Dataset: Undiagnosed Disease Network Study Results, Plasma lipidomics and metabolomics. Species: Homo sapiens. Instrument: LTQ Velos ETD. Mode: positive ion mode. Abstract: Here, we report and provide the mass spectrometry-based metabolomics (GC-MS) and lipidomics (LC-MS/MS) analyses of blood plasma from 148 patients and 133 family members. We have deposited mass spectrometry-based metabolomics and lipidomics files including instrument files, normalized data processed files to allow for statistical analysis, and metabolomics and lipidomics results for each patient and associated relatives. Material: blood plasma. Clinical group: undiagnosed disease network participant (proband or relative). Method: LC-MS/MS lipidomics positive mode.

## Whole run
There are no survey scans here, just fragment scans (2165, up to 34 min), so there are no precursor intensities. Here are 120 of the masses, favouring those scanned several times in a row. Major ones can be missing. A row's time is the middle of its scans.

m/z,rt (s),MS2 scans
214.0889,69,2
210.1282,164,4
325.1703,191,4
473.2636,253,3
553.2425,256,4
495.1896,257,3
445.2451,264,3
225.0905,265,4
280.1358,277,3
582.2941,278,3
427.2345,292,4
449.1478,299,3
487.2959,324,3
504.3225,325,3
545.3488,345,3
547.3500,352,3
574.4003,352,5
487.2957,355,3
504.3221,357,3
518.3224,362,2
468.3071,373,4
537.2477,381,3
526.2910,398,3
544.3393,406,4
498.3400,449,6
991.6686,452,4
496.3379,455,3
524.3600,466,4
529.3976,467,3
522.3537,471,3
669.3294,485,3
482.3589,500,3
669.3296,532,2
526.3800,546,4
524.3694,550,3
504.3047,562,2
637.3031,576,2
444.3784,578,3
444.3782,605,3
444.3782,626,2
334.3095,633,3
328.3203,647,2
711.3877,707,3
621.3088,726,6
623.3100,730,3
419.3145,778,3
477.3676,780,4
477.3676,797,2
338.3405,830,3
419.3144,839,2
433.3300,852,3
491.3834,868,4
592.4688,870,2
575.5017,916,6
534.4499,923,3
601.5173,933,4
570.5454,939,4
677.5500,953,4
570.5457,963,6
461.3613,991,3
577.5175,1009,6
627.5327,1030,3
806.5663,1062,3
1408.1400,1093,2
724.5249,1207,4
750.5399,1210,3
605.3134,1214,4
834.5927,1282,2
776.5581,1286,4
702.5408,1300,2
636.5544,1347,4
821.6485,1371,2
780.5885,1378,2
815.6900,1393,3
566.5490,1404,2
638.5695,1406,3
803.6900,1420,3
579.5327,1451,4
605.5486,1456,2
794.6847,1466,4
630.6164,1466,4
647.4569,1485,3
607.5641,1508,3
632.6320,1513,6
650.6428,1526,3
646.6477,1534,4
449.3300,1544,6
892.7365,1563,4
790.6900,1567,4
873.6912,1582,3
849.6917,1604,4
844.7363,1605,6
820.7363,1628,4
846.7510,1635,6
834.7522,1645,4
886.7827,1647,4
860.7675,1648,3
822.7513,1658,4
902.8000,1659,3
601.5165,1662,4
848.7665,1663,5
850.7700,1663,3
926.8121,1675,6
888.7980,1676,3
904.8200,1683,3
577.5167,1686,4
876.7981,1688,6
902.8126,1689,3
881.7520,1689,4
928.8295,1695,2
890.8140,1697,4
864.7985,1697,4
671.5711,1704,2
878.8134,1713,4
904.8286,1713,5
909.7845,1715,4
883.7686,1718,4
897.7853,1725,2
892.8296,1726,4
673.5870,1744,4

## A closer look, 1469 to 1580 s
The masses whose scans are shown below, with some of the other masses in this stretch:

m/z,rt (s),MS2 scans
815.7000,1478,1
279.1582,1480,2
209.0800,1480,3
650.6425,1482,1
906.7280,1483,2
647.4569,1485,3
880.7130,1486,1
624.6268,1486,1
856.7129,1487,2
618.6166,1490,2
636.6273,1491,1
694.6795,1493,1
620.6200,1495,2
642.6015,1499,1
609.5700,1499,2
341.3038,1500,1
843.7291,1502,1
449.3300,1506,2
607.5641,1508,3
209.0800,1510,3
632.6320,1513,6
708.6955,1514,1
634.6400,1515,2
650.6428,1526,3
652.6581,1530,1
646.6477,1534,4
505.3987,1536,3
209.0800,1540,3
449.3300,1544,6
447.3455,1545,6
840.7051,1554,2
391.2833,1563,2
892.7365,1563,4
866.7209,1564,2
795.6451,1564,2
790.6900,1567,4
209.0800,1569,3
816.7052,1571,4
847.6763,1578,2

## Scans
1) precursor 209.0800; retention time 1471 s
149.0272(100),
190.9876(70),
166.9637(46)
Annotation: Likely calcium adduct ion: CaC5H17N2O4+. This scan alone may not settle the call. (p = 0.73)

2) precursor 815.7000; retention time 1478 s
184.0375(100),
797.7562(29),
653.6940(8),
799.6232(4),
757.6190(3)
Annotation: Tentatively the lipid SM 42:1;O2 (C47H95N2O6P, [M+H]+). This scan alone may not settle the call. (p = 0.67).
Assigned peaks:
  184.0375 C4H11NO5P+

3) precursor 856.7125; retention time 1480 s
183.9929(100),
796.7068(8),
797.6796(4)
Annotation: Ion formula probably C50H99NO7P+. This scan alone may not settle the call.

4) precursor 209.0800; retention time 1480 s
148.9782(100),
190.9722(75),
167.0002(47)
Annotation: Ion formula probably C11H13O4+. This scan alone may not settle the call. Some main peaks are unassigned, so the spectrum may be mixed.

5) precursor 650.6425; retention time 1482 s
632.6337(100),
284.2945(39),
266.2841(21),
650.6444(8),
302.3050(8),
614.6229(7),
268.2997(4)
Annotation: Tentatively the lipid Cer 42:1;O2 (C42H83NO3, [M+H]+). (p = 0.67).
Assigned peaks:
  650.6444 C42H84NO3+ (precursor)
  632.6337 C42H82NO2+ loss of H2O
  614.6229 C42H80NO+ loss of 2 H2O
  302.3050 C18H40NO2+
  284.2945 C18H38NO+
  266.2841 C18H36N+

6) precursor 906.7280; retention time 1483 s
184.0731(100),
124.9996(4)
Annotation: Probably PC O-46:5, C54H100NO7P, as [M+H]+. (p = 0.82).
Assigned peaks:
  184.0731 C5H15NO4P+

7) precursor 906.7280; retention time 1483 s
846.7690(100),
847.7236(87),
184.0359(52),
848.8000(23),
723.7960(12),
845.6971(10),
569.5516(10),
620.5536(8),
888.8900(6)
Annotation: Ion formula probably C54H101NO7P+. This scan alone may not settle the call.

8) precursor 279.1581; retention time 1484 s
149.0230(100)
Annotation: Ion C16H23O4+, likely [M+H]+ of C16H22O4; structure open. (p = 0.88). Likely class: Benzene and substituted derivatives.
Chance of each structure for C16H22O4 [M+H]+:
  Diisobutyl phthalate, CC(C)COC(=O)c1ccccc1C(=O)OCC(C)C 29%
  Dibutyl phthalate, CCCCOC(=O)c1ccccc1C(=O)OCCCC 7%
  Octyl hydrogen phthalate, CCCCCCCCOC(=O)c1ccccc1C(=O)O 5%
  other 59%
Assigned peaks:
  149.0230 C8H5O3+

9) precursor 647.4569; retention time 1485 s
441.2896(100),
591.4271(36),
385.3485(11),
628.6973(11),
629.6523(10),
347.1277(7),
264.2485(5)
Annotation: Tentatively Irgafos 168, CC(C)(C)c1ccc(OP(Oc2ccc(C(C)(C)C)cc2C(C)(C)C)Oc2ccc(C(C)(C)C)cc2C(C)(C)C)c(C(C)(C)C)c1 (C42H63O3P, [M+H]+). (p = 0.70). Likely class: Benzene and substituted derivatives.
Chance of each structure for C42H63O3P [M+H]+:
  Irgafos 168, CC(C)(C)c1ccc(OP(Oc2ccc(C(C)(C)C)cc2C(C)(C)C)Oc2ccc(C(C)(C)C)cc2C(C)(C)C)c(C(C)(C)C)c1 70%
  other 30%

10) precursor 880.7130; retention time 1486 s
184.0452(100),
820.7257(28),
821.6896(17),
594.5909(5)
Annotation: Ion formula probably C52H99NO7P+. This scan alone may not settle the call.

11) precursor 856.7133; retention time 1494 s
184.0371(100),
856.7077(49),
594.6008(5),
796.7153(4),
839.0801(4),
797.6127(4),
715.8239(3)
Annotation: Probably PC O-42:2, C50H98NO7P, as [M+H]+. This scan alone may not settle the call. (p = 0.70).
Assigned peaks:
  856.7077 C50H99NO7P+ (precursor)
  184.0371 C4H11NO5P+

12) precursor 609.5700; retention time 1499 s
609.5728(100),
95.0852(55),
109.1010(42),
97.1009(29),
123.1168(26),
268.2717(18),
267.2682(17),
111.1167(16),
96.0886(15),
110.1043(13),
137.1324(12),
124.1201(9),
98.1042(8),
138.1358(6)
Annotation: Candidate ion formulas, none certain: C41H73N2O+ 0.44. By mass alone: 137.1324 C10H17+, 123.1168 C9H15+, 111.1167 C8H15+, 109.1010 C8H13+, 97.1009 C7H13+, 95.0852 C7H11+.

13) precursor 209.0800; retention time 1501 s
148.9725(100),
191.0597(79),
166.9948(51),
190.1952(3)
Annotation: Ion formula probably C11H13O4+. Some main peaks are unassigned, so the spectrum may be mixed.

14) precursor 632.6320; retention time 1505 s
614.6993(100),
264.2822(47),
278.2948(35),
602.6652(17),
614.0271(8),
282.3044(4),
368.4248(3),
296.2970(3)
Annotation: Ion formula probably C42H82NO2+. This scan alone may not settle the call. Some main peaks are unassigned, so the spectrum may be mixed.

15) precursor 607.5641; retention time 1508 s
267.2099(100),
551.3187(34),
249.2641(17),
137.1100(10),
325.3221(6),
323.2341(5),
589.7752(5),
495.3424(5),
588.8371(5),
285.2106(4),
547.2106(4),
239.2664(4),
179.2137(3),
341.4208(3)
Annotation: Ion formula probably C39H75O4+. This scan alone may not settle the call. (p = 0.86).
Assigned peaks:
  267.2099 C20H27+

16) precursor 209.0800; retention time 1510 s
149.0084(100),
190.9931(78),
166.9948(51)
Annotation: Ion formula probably C11H13O4+. This scan alone may not settle the call. Some main peaks are unassigned, so the spectrum may be mixed.

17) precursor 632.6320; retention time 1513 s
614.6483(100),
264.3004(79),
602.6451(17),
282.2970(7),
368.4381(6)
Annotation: Ion formula probably C42H82NO2+. This scan alone may not settle the call. Some main peaks are unassigned, so the spectrum may be mixed.

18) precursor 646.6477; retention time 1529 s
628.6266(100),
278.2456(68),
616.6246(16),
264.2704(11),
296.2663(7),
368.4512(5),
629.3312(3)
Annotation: The ion is C43H84NO2+. This scan alone may not settle the call. Some main peaks are unassigned, so the spectrum may be mixed.

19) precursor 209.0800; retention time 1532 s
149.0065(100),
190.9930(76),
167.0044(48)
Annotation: Ion formula probably C11H13O4+. Some main peaks are unassigned, so the spectrum may be mixed.

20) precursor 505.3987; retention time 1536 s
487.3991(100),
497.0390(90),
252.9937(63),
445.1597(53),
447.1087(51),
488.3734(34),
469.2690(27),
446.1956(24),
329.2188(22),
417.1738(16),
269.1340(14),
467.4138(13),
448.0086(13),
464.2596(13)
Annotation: Ion formula probably C30H53N2O4+. This scan alone may not settle the call.

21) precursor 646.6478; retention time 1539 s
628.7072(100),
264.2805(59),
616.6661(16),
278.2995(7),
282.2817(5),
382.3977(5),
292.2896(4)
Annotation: The ion is C43H84NO2+. This scan alone may not settle the call. Some main peaks are unassigned, so the spectrum may be mixed.

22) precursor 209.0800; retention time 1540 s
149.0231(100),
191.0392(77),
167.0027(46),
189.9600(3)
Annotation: Ion formula probably C11H13O4+. Some main peaks are unassigned, so the spectrum may be mixed.

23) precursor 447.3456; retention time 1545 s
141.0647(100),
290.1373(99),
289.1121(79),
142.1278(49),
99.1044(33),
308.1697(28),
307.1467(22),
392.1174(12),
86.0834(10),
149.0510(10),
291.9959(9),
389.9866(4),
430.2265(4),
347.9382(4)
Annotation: Ion formula probably C28H47O4+. This scan alone may not settle the call. Some main peaks are unassigned, so the spectrum may be mixed.

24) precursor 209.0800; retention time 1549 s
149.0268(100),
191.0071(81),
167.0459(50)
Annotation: Ion formula probably C11H13O4+. Some main peaks are unassigned, so the spectrum may be mixed.

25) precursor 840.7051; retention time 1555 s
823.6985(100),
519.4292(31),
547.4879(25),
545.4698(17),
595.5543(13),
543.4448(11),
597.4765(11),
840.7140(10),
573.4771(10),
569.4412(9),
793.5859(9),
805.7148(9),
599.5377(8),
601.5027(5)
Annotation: Ion formula probably C53H94NO6+.

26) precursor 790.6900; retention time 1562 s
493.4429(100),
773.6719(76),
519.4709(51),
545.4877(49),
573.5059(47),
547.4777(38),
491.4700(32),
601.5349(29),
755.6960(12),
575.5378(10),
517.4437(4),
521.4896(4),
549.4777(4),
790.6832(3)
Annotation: Ion formula probably C49H92NO6+.

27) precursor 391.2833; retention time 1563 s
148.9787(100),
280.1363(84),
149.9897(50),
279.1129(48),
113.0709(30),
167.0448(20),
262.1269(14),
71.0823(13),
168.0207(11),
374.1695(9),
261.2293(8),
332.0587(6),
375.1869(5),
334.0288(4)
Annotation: Ion formula probably C24H39O4+. This scan alone may not settle the call. Some main peaks are unassigned, so the spectrum may be mixed.

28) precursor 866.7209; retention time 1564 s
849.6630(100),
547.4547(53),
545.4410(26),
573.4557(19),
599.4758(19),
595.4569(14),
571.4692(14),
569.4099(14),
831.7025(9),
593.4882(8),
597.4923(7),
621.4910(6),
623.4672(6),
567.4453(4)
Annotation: Ion formula probably C55H96NO6+.

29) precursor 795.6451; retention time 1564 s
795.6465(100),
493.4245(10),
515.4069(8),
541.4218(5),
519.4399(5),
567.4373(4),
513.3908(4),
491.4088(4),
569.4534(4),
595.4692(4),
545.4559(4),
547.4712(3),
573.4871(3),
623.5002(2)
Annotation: Ion C49H88NaO6+, likely [M+Na]+ of C49H88O6; structure open. (p = 0.88).
Assigned peaks:
  795.6465 C49H88NaO6+ (precursor)
  623.5002 C39H68NaO4+
  595.4692 C37H64NaO4+
  573.4871 C37H65O4+
  567.4373 C35H60NaO4+
  547.4712 C35H63O4+
  545.4559 C35H61O4+
  541.4218 C33H58NaO4+
  519.4399 C33H59O4+
  493.4245 C31H57O4+
  491.4088 C31H55O4+

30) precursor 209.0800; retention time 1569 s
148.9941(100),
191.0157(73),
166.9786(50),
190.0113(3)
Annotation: Ion formula probably C11H13O4+. This scan alone may not settle the call. Some main peaks are unassigned, so the spectrum may be mixed.

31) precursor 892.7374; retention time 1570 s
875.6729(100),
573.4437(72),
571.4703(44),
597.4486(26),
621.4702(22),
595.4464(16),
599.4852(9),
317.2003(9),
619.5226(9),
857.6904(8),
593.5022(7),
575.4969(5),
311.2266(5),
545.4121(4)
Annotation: Ion formula probably C57H98NO6+.

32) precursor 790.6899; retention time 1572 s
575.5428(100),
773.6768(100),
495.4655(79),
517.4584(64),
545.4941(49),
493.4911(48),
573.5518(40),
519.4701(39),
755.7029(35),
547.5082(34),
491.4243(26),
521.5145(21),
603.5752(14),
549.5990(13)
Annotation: Elutes with scan 29, and together they fit one molecule, C49H88O6, as [M+Na]+ there and [M+NH4]+ here. So this ion is probably C49H92NO6+.

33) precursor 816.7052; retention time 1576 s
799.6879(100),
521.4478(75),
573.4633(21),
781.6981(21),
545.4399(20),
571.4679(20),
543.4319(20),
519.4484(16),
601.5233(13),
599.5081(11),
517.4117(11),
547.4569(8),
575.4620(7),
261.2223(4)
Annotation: The ion is C51H94NO6+.

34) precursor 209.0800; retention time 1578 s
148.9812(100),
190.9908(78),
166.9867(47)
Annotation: Ion formula probably C11H13O4+. Some main peaks are unassigned, so the spectrum may be mixed.

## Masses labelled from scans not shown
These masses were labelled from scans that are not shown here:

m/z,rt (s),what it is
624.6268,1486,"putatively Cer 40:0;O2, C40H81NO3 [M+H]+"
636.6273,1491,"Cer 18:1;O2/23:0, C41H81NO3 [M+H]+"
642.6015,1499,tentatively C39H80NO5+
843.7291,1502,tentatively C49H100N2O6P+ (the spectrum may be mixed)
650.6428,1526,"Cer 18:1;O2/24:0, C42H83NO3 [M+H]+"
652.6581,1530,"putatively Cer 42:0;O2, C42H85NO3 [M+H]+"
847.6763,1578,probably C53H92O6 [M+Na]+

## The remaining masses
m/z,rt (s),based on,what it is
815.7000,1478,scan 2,"tentatively SM 42:1;O2, C47H95N2O6P [M+H]+"
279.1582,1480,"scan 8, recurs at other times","probably C16H22O4 [M+H]+ (perhaps background, or a peak's tail)"
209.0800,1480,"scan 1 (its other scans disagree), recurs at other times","probably a calcium adduct ion (perhaps background, or a peak's tail)"
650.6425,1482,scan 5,"tentatively Cer 42:1;O2, C42H83NO3 [M+H]+"
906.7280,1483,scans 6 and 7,"likely PC O-46:5, C54H100NO7P [M+H]+"
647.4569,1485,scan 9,"tentatively Irgafos 168, C42H63O3P [M+H]+, usually a lab contaminant"
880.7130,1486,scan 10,tentatively C52H99NO7P+
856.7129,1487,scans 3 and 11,"likely PC O-42:2, C50H98NO7P [M+H]+"
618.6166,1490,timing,probably [M+H-H2O]+ of the molecule that gives 636.6273 (Cer 18:1;O2/23:0)
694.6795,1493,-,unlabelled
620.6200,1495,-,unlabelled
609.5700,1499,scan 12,unlabelled
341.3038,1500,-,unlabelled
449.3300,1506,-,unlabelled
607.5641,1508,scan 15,tentatively C39H75O4+
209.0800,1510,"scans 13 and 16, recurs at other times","tentatively C11H13O4+ (the spectrum may be mixed) (perhaps background, or a peak's tail)"
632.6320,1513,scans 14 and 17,tentatively C42H82NO2+ (the spectrum may be mixed)
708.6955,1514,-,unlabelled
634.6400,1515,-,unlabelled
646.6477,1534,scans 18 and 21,probably C43H84NO2+ (the spectrum may be mixed)
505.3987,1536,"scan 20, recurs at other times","tentatively C30H53N2O4+ (perhaps background, or a peak's tail)"
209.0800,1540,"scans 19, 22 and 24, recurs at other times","tentatively C11H13O4+ (the spectrum may be mixed) (perhaps background, or a peak's tail)"
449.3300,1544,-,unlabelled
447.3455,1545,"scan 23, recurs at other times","tentatively C28H47O4+ (the spectrum may be mixed) (perhaps background, or a peak's tail)"
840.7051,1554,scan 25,tentatively C53H94NO6+
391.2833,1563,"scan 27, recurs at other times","tentatively C24H39O4+ (the spectrum may be mixed) (perhaps background, or a peak's tail)"
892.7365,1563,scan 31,tentatively C57H98NO6+
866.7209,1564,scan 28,tentatively C55H96NO6+
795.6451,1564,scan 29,probably C49H88O6 [M+Na]+
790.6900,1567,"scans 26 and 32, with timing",probably [M+NH4]+ of the molecule that gives 795.6451 (C49H88O6)
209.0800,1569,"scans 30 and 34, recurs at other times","tentatively C11H13O4+ (the spectrum may be mixed) (perhaps background, or a peak's tail)"
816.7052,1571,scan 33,probably C51H94NO6+

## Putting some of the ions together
- At 1491 s, 2 masses probably come from one molecule, Cer 18:1;O2/23:0 (C41H81NO3): 636.6273 [M+H]+ and 618.6166 [M+H-H2O]+.
- At 1564 s, 2 masses probably come from one molecule, C49H88O6: 795.6451 [M+Na]+ and 790.6900 [M+NH4]+.